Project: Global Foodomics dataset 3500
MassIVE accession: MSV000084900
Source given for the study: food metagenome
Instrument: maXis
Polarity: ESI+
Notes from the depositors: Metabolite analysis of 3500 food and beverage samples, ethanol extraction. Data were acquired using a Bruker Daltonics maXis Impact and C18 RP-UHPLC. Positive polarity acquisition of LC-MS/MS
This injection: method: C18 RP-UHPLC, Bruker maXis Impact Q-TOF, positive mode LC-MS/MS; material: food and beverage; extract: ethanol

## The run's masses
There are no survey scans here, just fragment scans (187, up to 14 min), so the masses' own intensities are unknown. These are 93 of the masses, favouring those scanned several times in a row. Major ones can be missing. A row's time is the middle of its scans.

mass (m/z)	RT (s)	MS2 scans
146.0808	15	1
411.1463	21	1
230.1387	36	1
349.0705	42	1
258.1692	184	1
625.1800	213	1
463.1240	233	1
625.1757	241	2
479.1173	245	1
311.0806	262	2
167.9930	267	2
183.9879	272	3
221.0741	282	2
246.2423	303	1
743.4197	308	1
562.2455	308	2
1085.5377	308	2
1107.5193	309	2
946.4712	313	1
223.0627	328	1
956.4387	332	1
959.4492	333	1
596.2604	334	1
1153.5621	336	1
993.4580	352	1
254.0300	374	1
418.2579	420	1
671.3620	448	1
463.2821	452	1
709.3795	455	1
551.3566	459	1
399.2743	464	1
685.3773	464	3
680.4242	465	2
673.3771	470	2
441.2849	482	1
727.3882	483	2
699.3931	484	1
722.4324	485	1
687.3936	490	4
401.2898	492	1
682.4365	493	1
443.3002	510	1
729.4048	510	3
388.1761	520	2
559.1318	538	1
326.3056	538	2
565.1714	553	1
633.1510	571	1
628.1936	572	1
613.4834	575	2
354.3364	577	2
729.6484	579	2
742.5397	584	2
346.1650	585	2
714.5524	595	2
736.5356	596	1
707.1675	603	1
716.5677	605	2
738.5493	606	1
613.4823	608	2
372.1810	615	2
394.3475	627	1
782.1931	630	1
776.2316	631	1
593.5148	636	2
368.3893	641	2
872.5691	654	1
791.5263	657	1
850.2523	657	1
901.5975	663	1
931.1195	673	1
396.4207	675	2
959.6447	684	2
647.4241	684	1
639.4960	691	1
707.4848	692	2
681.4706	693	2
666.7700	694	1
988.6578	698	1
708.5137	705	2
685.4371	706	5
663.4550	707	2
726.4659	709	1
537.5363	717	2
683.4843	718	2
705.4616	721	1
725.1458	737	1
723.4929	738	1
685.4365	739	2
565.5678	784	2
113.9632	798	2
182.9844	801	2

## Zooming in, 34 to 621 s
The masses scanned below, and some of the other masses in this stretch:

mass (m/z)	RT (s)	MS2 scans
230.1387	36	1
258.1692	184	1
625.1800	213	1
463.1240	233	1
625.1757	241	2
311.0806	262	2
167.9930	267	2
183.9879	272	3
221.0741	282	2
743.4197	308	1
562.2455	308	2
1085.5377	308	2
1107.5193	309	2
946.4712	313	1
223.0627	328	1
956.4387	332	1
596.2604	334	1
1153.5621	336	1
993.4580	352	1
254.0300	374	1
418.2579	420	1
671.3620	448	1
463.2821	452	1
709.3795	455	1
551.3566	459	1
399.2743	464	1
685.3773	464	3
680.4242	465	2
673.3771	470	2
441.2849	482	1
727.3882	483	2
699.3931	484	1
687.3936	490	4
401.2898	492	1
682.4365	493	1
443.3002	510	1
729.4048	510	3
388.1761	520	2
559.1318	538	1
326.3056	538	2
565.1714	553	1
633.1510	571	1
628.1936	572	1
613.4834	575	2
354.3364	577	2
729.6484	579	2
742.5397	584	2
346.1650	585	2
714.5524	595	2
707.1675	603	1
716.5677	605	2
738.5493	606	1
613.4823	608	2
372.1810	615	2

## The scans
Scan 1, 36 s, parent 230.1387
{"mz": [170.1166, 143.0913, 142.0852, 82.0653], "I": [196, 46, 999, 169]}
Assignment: C11H20NO4+; most likely C11H19NO4 as [M+H]+. No structure assigned.

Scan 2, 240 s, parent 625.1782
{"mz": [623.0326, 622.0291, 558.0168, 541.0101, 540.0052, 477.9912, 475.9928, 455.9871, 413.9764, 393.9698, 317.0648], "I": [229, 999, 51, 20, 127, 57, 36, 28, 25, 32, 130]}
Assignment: Composition C28H33O16+; not identified further. Some main peaks are unassigned, so the spectrum may be mixed.

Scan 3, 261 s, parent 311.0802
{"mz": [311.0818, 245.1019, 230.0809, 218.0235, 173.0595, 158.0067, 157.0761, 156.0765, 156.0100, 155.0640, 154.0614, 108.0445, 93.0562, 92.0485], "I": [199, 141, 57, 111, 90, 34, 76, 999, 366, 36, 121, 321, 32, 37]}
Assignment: [M+H]+ of C12H14N4O4S, probably Sulfadimethoxine, COc1cc(NS(=O)(=O)c2ccc(N)cc2)nc(OC)n1. Confidence 0.79.
Peak formulas, by exact mass: 108.0445 = C6H6NO+; 154.0614 = C6H8N3O2+ from *Nc1cc(OC)nc(OC)n1; 156.0100 = C4H4N4OS+•; 156.0765 = C6H10N3O2+ from *Nc1cc(OC)nc(OC)n1; 157.0761 = C10H9N2+; 218.0235 = C6H8N3O4S+ from *S(=O)(=O)Nc1cc(OC)nc(OC)n1; 245.1019 = C12H13N4O2+ (H2O2S lost); 311.0818 = precursor
Possible structures for C12H14N4O4S [M+H]+ (probability): Sulfadimethoxine, COc1cc(NS(=O)(=O)c2ccc(N)cc2)nc(OC)n1: 79%; sulphamoprine, COc1cc(OC)nc(NS(=O)(=O)c2ccc(N)cc2)n1: 9%; Sulfadoxine, COc1ncnc(NS(=O)(=O)c2ccc(N)cc2)c1OC: 5%; something else: 7%

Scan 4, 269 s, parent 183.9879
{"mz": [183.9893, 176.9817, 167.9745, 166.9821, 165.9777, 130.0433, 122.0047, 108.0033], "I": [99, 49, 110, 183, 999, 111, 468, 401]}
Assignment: Best ion formula, uncertain: C7H6NOS2+. The call may need more than this one scan. Confidence 0.74.
Peak formulas, by exact mass: 108.0033 = C6H4S+•; 165.9777 = C7H4NS2+ (H2O lost); 183.9893 = precursor
Possible structures for C7H5NOS2 [M+H]+ (probability): 2-hydroxysulfanyl-1,3-benzothiazole, OSc1nc2ccccc2s1: 37%; something else: 63%

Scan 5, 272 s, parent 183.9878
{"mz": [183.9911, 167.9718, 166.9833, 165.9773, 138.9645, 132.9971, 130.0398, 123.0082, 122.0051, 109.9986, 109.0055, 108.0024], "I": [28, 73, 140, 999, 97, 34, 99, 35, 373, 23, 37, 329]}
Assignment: Tentatively 2-hydroxysulfanyl-1,3-benzothiazole, OSc1nc2ccccc2s1 (C7H5NOS2, [M+H]+). Confidence 0.60.
Peak formulas, by exact mass: 108.0024 = C6H4S+•; 122.0051 = C6H4NS+ (CH2OS lost); 165.9773 = C7H4NS2+ (H2O lost)
Possible structures for C7H5NOS2 [M+H]+ (probability): 2-hydroxysulfanyl-1,3-benzothiazole, OSc1nc2ccccc2s1: 60%; something else: 40%

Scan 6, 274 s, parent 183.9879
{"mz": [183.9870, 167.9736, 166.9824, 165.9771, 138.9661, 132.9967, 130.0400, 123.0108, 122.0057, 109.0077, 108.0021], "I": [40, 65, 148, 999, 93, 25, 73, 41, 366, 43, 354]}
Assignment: Tentatively 2-hydroxysulfanyl-1,3-benzothiazole, OSc1nc2ccccc2s1 (C7H5NOS2, [M+H]+). Confidence 0.60.
Peak formulas, by exact mass: 108.0021 = C6H4S+•; 122.0057 = C6H4NS+ (CH2OS lost); 165.9771 = C7H4NS2+ (H2O lost); 183.9870 = precursor
Possible structures for C7H5NOS2 [M+H]+ (probability): 2-hydroxysulfanyl-1,3-benzothiazole, OSc1nc2ccccc2s1: 60%; something else: 40%

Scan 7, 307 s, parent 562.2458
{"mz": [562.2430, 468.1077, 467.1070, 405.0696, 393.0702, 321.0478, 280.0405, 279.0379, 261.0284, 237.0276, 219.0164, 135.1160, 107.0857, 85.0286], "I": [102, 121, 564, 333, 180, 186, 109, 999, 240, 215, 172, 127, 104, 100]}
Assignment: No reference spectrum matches. No confident formula. By mass alone: 135.1160 C10H15+, 107.0857 C8H11+, 85.0286 C4H5O2+.

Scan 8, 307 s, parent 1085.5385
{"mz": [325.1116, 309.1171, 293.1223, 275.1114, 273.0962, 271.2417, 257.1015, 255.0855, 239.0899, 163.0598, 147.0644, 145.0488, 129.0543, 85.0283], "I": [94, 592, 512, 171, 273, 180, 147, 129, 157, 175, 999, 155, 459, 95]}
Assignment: Level 2: Capsianoside ii | C50H84O25 | [M+H]+ | OCC1OC(OC2C(OC(C)(C=C)CCC=C(C)CCC=C(C)CCC=C(C)COC3OC(C)C(O)C(OC4OC(COC5OC(C)C(O)C(O)C5O)C(O)C(O)C4O)C3O)OC(CO)C(O)C2O)C(O)C(O)C1O A positional isomer or stereoisomer could give the same spectrum.
Peak formulas, by exact mass: 85.0283 = C4H5O2+; 129.0543 = C6H9O3+; 145.0488 = C6H9O4+; 147.0644 = C6H11O4+; 163.0598 = C6H11O5+; 239.0899 = C12H15O5+; 255.0855 = C12H15O6+; 257.1015 = C12H17O6+; 271.2417 = C20H31+; 273.0962 = C12H17O7+; 275.1114 = C12H19O7+; 293.1223 = C12H21O8+; 309.1171 = C12H21O9+; 325.1116 = C12H21O10+

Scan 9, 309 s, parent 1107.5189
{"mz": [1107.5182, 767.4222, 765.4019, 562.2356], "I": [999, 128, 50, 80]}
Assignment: Elutes with scan 8, and together they fit one molecule, C50H84O25, as [M+H]+ there and [M+Na]+ here. [M+Na]+ of C50H84O25; probably Capsianoside ii, C=CC(C)(CCC=C(C)CCC=C(C)CCC=C(C)COC1OC(C)C(O)C(OC2OC(COC3OC(C)C(O)C(O)C3O)C(O)C(O)C2O)C1O)OC1OC(CO)C(O)C(O)C1OC1OC(CO)C(O)C(O)C1O or a near isomer. This scan alone may not settle the call. Confidence 0.70.
Possible structures for C50H84O25 [M+Na]+ (probability): Capsianoside ii, C=CC(C)(CCC=C(C)CCC=C(C)CCC=C(C)COC1OC(C)C(O)C(OC2OC(COC3OC(C)C(O)C(O)C3O)C(O)C(O)C2O)C1O)OC1OC(CO)C(O)C(O)C1OC1OC(CO)C(O)C(O)C1O: 10%; something else: 90%

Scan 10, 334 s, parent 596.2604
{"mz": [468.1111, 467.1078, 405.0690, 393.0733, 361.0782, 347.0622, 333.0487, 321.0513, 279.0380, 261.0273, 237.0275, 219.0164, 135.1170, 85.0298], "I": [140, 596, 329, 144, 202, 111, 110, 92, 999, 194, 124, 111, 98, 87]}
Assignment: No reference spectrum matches. No confident formula. By mass alone: 135.1170 C10H15+.

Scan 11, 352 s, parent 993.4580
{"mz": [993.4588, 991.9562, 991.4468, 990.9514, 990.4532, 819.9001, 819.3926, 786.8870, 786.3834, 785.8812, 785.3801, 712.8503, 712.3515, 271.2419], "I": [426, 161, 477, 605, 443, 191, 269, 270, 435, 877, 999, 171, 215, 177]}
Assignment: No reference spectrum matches. No confident formula.

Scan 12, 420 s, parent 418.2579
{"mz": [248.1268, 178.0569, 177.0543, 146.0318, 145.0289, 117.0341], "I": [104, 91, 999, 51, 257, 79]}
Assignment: Best ion formula, uncertain: C24H36NO5+. Confidence 0.71.
Peak formulas, by exact mass: 117.0341 = C8H5O+; 145.0289 = C9H5O2+; 177.0543 = C10H9O3+; 248.1268 = C14H18NO3+

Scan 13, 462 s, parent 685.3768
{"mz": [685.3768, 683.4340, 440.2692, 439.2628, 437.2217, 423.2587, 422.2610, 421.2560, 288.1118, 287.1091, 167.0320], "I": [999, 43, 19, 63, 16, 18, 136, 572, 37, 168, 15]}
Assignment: Best ion formula, uncertain: C33H58NaO13+. Confidence 0.72.
Peak formulas, by exact mass: 287.1091 = C11H20NaO7+; 685.3768 = precursor

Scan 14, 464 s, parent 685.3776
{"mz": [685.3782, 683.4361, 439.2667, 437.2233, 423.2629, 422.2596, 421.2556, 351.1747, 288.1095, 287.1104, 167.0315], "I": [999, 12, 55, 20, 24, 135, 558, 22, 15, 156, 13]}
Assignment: Best ion formula, uncertain: C33H58NaO13+. Confidence 0.72.
Peak formulas, by exact mass: 287.1104 = C11H20NaO7+; 351.1747 = C26H23O+; 421.2556 = C22H38NaO6+; 685.3782 = precursor

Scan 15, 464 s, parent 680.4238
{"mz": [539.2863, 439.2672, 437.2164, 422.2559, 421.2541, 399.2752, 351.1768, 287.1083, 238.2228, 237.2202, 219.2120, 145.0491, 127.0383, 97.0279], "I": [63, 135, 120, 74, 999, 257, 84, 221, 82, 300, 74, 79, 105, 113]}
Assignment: Best ion formula, uncertain: C33H62NO13+. Another ion of the same compound would help confirm this.

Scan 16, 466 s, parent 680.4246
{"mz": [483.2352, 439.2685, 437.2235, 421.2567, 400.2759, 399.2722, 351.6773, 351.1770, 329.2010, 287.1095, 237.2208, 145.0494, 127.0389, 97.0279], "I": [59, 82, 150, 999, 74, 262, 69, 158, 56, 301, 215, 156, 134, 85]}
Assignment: Best ion formula, uncertain: C33H62NO13+. Another ion of the same compound would help confirm this. Some main peaks are unassigned, so the spectrum may be mixed.

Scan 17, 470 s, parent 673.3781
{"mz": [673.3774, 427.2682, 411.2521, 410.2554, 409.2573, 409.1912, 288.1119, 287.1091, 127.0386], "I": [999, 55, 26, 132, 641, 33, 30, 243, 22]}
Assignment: C32H58NaO13+; most likely C32H58O13 as [M+Na]+. No structure assigned. Confidence 0.76.
Peak formulas, by exact mass: 287.1091 = C11H20NaO7+; 673.3774 = precursor

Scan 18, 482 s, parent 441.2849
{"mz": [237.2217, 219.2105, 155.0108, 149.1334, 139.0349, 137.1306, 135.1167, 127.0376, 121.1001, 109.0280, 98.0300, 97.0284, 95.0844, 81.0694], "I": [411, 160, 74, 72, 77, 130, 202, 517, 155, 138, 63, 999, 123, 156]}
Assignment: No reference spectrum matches. No confident formula. By mass alone: 149.1334 C11H17+, 135.1167 C10H15+, 81.0694 C6H9+.

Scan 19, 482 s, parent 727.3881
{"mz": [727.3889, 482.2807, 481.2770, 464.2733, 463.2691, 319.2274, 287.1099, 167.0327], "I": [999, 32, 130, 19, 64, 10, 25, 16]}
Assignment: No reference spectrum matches. No confident formula.

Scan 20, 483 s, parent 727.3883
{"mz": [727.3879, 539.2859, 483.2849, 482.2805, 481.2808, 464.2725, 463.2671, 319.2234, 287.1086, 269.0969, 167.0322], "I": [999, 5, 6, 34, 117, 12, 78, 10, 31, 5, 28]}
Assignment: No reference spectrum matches. No confident formula.

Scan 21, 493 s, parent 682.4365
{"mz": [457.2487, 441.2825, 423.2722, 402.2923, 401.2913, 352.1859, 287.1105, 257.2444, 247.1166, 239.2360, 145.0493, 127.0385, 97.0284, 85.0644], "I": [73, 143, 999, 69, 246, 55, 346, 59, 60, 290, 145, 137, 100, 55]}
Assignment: Composition C33H64NO13+; not identified further. Another ion of the same compound would help confirm this.

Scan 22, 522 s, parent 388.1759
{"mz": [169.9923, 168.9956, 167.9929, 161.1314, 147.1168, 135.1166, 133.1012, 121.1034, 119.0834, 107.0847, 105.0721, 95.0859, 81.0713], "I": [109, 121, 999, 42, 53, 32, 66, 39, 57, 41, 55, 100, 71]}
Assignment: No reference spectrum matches. No confident formula. By mass alone: 147.1168 C11H15+, 133.1012 C10H13+, 95.0859 C7H11+.

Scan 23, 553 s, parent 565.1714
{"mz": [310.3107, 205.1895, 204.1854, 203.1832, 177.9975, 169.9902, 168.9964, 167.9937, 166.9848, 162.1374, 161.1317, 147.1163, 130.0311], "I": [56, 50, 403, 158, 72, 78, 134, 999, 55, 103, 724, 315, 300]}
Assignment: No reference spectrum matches. No confident formula. By mass alone: 161.1317 C12H17+, 147.1163 C11H15+.

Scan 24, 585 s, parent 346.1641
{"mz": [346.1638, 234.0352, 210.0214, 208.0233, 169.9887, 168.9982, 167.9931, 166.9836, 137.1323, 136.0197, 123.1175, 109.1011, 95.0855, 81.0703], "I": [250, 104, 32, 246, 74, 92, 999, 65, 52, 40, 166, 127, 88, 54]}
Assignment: Best ion formula, uncertain: C19H24NO5+. The call may need more than this one scan. Confidence 0.67.
Peak formulas, by exact mass: 81.0703 = C6H9+; 95.0855 = C7H11+; 109.1011 = C8H13+; 123.1175 = C9H15+; 137.1323 = C10H17+; 208.0233 = C9H6NO5+; 346.1638 = precursor

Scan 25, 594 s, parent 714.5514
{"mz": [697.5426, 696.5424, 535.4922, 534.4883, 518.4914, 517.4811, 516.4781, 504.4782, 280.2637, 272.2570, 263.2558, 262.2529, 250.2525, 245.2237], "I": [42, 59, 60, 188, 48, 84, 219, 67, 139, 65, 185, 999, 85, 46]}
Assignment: Tentatively the lipid HexCer 34:2;O3 (C40H75NO9, [M+H]+). Confidence 0.53.
Peak formulas, by exact mass: 250.2525 = C17H32N+; 262.2529 = C18H32N+; 272.2570 = C16H34NO2+; 280.2637 = C18H34NO+; 504.4782 = C33H62NO2+; 516.4781 = C34H62NO2+; 518.4914 = C34H64NO2+; 534.4883 = C34H64NO3+; 696.5424 = C40H74NO8+ (H2O lost)

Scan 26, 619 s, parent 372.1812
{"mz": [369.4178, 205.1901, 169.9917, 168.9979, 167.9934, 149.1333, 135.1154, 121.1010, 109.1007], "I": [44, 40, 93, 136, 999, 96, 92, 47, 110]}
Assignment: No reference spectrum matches. No confident formula. By mass alone: 149.1333 C11H17+, 109.1007 C8H13+.

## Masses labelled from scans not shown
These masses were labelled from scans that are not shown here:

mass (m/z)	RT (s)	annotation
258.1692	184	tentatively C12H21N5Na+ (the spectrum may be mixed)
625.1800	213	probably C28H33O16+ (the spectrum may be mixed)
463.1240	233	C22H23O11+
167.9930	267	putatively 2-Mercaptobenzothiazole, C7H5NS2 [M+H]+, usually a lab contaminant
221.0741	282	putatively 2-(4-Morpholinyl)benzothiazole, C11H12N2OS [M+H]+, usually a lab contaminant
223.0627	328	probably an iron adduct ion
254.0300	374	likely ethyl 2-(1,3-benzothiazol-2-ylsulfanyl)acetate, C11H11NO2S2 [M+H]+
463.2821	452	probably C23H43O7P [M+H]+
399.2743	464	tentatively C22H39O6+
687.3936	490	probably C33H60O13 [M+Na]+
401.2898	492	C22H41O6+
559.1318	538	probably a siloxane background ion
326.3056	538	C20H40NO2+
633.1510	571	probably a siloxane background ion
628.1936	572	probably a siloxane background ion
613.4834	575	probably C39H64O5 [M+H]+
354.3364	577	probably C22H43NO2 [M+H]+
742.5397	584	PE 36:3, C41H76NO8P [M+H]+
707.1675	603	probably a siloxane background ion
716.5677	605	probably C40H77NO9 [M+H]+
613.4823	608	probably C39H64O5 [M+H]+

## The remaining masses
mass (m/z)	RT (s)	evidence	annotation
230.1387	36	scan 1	probably C11H19NO4 [M+H]+
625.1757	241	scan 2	probably C28H33O16+ (the spectrum may be mixed)
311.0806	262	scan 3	likely Sulfadimethoxine, C12H14N4O4S [M+H]+, often an added standard
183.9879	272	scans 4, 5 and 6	tentatively 2-hydroxysulfanyl-1,3-benzothiazole, C7H5NOS2 [M+H]+, usually a lab contaminant
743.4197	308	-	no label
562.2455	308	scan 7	no label
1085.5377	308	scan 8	putatively Capsianoside ii or an isomer, C50H84O25 [M+H]+
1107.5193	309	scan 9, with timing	probably [M+Na]+ of the molecule that gives 1085.5377 (putatively Capsianoside ii or an isomer)
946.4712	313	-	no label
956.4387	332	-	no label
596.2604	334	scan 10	no label
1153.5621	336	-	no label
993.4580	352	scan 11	no label
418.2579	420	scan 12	tentatively C24H36NO5+
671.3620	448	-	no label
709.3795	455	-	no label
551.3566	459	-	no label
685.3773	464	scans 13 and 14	tentatively C33H58NaO13+
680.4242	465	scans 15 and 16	tentatively C33H62NO13+
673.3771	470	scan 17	probably C32H58O13 [M+Na]+
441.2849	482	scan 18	no label
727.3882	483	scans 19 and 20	no label
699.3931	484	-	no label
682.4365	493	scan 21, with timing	probably [M+NH4]+ of the molecule that gives 687.3936 (C33H60O13)
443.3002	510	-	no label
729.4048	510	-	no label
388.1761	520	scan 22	no label
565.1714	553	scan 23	no label
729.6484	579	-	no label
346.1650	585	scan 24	tentatively C19H24NO5+
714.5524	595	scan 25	tentatively HexCer 34:2;O3, C40H75NO9 [M+H]+
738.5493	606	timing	probably [M+Na]+ of the molecule that gives 716.5677 (C40H77NO9)
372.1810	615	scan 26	no label

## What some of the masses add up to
- At 308 s, 2 masses probably come from one molecule, putatively Capsianoside ii or an isomer (C50H84O25): 1085.5377 [M+H]+ and 1107.5193 [M+Na]+.
- At 490 s, 2 masses probably come from one molecule, C33H60O13: 687.3936 [M+Na]+ and 682.4365 [M+NH4]+.
- At 605 s, 2 masses probably come from one molecule, C40H77NO9: 716.5677 [M+H]+ and 738.5493 [M+Na]+.